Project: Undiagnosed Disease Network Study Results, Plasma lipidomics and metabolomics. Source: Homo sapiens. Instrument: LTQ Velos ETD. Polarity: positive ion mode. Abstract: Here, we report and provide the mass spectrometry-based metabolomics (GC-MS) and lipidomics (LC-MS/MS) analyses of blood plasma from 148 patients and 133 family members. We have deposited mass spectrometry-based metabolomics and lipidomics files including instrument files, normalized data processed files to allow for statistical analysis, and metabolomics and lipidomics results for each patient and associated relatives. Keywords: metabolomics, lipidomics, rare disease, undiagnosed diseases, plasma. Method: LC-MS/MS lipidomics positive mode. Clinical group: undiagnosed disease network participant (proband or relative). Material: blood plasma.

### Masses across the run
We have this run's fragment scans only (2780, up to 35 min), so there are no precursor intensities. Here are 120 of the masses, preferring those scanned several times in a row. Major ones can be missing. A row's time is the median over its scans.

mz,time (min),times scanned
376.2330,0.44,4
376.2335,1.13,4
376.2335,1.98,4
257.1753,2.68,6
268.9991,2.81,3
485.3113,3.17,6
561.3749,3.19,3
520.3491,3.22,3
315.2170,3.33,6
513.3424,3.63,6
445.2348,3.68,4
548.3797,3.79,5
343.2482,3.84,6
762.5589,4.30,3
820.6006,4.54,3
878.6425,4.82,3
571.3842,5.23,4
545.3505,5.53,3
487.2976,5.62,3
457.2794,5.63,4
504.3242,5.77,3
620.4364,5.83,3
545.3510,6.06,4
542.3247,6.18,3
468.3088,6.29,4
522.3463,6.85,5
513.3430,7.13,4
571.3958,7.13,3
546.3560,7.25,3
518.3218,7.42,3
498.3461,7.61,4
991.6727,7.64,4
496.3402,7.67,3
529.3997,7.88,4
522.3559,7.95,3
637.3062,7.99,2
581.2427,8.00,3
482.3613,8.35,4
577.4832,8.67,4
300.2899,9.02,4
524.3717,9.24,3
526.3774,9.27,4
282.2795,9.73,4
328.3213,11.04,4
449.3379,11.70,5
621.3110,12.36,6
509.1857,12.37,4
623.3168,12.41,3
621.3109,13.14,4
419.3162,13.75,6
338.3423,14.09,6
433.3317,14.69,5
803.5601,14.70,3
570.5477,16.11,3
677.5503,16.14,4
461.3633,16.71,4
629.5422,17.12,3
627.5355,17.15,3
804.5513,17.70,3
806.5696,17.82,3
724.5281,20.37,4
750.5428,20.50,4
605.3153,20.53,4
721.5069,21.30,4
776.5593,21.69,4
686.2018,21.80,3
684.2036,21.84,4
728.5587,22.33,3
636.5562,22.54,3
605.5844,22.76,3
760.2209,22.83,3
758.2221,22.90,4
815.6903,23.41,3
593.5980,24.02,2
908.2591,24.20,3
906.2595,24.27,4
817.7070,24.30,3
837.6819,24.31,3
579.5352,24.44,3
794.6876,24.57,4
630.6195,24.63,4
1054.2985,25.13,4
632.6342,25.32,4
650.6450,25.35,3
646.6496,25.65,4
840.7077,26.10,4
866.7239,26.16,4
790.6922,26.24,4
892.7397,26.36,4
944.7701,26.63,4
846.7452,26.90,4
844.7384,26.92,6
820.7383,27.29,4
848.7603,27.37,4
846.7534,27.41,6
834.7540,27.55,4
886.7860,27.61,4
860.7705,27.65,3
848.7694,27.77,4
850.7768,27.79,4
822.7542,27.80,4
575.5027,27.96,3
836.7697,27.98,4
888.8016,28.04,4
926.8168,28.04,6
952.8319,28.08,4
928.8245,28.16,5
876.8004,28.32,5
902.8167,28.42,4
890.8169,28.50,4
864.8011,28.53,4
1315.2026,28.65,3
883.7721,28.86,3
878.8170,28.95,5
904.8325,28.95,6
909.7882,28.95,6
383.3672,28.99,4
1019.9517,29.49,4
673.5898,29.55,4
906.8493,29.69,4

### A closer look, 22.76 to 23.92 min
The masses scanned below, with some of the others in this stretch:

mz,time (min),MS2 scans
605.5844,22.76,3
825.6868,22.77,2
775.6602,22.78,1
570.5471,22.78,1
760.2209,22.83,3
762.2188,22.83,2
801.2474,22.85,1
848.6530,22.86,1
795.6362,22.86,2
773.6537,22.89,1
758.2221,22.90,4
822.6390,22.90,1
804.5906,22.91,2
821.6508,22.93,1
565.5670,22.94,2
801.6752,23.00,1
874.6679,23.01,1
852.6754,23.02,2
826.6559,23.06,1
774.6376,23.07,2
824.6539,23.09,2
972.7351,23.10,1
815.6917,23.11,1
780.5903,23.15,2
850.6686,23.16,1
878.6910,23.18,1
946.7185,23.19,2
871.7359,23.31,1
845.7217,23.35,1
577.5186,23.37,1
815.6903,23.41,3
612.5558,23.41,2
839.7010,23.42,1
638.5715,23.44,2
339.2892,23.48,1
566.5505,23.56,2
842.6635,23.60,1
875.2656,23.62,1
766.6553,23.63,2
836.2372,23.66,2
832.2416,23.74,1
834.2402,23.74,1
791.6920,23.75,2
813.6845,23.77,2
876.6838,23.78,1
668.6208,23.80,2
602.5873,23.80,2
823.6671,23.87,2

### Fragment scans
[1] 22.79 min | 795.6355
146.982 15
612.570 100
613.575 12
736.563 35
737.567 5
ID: C44H89N2NaO6P+; most likely C44H89N2O6P as [M+Na]+. No structure assigned. Class: Sphingolipids.
Peaks: 736.563: C41H80NNaO6P+ (C3H9N lost); 146.982: C2H5NaO4P+

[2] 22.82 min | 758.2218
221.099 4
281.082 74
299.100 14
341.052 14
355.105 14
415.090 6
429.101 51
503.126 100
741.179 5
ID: Reads as siloxane background ion. A better scan would help confirm this.

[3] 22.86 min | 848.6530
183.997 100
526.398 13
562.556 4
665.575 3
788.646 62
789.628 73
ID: The ion is C50H91NO7P+. A better scan would help confirm this. Some main peaks are unassigned, so the spectrum may be mixed.

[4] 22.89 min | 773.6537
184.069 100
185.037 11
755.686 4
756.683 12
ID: Comes out with scan 1, and together they fit one molecule, C44H89N2O6P, as [M+Na]+ there and [M+H]+ here. So this ion is probably C44H90N2O6P+.

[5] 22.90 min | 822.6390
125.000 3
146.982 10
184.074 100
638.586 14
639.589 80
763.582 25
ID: A weak lead: PC O-40:5, C48H88NO7P, [M+H]+.
Peaks: 638.586: C43H76NO2+; 184.074: C5H15NO4P+

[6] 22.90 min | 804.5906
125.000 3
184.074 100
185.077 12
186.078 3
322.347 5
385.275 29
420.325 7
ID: The ion is C47H83NO7P+. Class: Glycerophospholipids.
Peaks: 385.275: C25H37O3+; 322.347: C22H44N+; 184.074: C5H15NO4P+

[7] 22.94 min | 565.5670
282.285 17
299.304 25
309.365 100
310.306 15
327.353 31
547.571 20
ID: The ion is C36H73N2O2+. A better scan would help confirm this. Some main peaks are unassigned, so the spectrum may be mixed.

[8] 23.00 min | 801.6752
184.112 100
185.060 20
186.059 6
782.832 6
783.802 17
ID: A weak lead: SM 41:2;O2, C46H91N2O6P, [M+H]+. What was isolated is the M+2 isotope of that ion.

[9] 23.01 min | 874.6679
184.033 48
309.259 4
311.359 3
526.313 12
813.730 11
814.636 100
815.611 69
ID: Ion formula probably C52H93NO7P+. A better scan would help confirm this.

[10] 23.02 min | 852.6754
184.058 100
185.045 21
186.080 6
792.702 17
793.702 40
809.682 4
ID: Ion formula probably C50H93NO7P+. What was isolated is the M+2 isotope of that ion.

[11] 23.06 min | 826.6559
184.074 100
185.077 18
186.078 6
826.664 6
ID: A weak lead: PC O-40:4, C48H90NO7P, [M+H]+. What was isolated is the M+2 isotope of that ion.

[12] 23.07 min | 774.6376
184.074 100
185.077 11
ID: Lipid: PC O-36:1 (C44H88NO7P, [M+H]+).
Peaks: 184.074: C5H15NO4P+

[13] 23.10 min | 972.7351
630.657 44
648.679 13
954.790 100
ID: Ion formula probably C54H102NO13+. A better scan would help confirm this. Some main peaks are unassigned, so the spectrum may be mixed.

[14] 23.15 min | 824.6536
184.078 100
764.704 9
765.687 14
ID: Ion formula probably C48H91NO7P+. Some main peaks are unassigned, so the spectrum may be mixed.

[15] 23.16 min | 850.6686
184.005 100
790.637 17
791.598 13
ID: Ion formula probably C50H93NO7P+. A better scan would help confirm this.

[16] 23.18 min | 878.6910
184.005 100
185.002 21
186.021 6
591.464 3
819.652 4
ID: Ion formula probably C52H95NO7P+. What was isolated is the M+2 isotope of that ion.

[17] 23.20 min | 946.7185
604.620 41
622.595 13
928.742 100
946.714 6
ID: The ion is C52H100NO13+. A better scan would help confirm this. Some main peaks are unassigned, so the spectrum may be mixed.

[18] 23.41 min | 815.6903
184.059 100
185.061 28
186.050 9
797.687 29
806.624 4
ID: Ion formula probably C47H94N2O6P+. What was isolated is the M+2 isotope of that ion.

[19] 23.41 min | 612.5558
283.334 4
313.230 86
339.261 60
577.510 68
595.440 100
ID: Ion formula probably C37H74NO5+. Some main peaks are unassigned, so the spectrum may be mixed.

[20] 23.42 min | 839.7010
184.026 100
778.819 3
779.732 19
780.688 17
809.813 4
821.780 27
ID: Ion formula probably C49H96N2O6P+. A better scan would help confirm this.

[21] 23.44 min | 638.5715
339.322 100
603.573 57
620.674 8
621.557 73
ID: Ion formula probably C39H76NO5+. Some main peaks are unassigned, so the spectrum may be mixed.

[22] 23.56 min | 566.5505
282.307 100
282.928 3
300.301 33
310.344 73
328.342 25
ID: Ion formula probably C36H72NO3+. A better scan would help confirm this. Some main peaks are unassigned, so the spectrum may be mixed.

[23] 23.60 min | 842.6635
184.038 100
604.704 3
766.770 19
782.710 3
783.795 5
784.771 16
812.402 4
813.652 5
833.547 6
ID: C48H93NO8P+; most likely C48H92NO8P as [M+H]+. No structure assigned. A better scan would help confirm this.
Peaks: 184.038: C4H11NO5P+

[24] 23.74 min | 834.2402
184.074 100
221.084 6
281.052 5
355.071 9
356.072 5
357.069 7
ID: Reads as siloxane background ion. A better scan would help confirm this.

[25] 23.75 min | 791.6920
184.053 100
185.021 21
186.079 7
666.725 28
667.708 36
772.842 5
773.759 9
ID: Ion formula probably C45H94N2O6P+. What was isolated is the M+2 isotope of that ion.

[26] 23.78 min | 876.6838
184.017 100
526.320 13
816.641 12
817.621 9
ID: Ion formula probably C52H95NO7P+. A better scan would help confirm this.

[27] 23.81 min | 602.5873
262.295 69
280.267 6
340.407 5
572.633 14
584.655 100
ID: The ion is C40H76NO2+. A better scan would help confirm this. Some main peaks are unassigned, so the spectrum may be mixed.

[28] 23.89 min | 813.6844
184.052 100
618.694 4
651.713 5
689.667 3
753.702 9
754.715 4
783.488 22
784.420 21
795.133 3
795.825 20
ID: Likely the lipid SM 42:2;O2 (C47H93N2O6P, [M+H]+). A better scan would help confirm this.
Peaks: 651.713: C43H91N2O+; 618.694: C43H88N+

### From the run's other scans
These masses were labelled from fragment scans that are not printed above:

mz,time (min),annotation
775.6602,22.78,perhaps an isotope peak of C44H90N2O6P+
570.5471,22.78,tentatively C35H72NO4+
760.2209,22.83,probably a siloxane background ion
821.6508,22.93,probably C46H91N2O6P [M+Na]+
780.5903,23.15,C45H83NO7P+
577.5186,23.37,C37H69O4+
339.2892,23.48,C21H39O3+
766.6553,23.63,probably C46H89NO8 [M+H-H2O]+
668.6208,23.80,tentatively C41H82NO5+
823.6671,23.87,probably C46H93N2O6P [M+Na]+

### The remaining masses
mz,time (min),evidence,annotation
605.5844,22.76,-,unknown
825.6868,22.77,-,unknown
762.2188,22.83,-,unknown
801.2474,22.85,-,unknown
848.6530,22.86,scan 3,probably C50H91NO7P+ (the spectrum may be mixed)
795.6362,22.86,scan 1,probably C44H89N2O6P [M+Na]+
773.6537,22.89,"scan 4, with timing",probably [M+H]+ of the molecule that gives 795.6362 (C44H89N2O6P)
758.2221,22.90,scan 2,probably a siloxane background ion
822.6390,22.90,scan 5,"tentatively PC O-40:5, C48H88NO7P [M+H]+"
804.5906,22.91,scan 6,C47H83NO7P+
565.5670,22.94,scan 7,probably C36H73N2O2+ (the spectrum may be mixed)
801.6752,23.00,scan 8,perhaps an isotope peak of C46H92N2O6P+
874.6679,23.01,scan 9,tentatively C52H93NO7P+
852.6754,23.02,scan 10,perhaps an isotope peak of C50H93NO7P+
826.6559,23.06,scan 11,perhaps an isotope peak of C48H91NO7P+
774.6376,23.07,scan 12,"PC O-36:1, C44H88NO7P [M+H]+"
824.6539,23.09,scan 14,tentatively C48H91NO7P+ (the spectrum may be mixed)
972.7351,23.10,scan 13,tentatively C54H102NO13+ (the spectrum may be mixed)
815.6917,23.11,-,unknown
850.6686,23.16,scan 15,tentatively C50H93NO7P+
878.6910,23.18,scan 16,perhaps an isotope peak of C52H95NO7P+
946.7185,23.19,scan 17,probably C52H100NO13+ (the spectrum may be mixed)
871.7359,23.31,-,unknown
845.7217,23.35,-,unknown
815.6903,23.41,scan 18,perhaps an isotope peak of C47H94N2O6P+
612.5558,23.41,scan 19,tentatively C37H74NO5+ (the spectrum may be mixed)
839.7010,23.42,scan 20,tentatively C49H96N2O6P+
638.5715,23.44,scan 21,tentatively C39H76NO5+ (the spectrum may be mixed)
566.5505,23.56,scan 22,tentatively C36H72NO3+ (the spectrum may be mixed)
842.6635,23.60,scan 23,probably C48H92NO8P [M+H]+
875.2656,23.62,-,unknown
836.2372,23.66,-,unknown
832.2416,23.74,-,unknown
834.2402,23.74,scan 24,probably a siloxane background ion
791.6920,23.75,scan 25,perhaps an isotope peak of C45H94N2O6P+
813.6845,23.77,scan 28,"likely SM 42:2;O2, C47H93N2O6P [M+H]+"
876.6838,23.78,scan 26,tentatively C52H95NO7P+
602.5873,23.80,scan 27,probably C40H76NO2+ (the spectrum may be mixed)

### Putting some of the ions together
- At 22.86 min, 2 masses probably come from one molecule, C44H89N2O6P: 795.6362 [M+Na]+ and 773.6537 [M+H]+.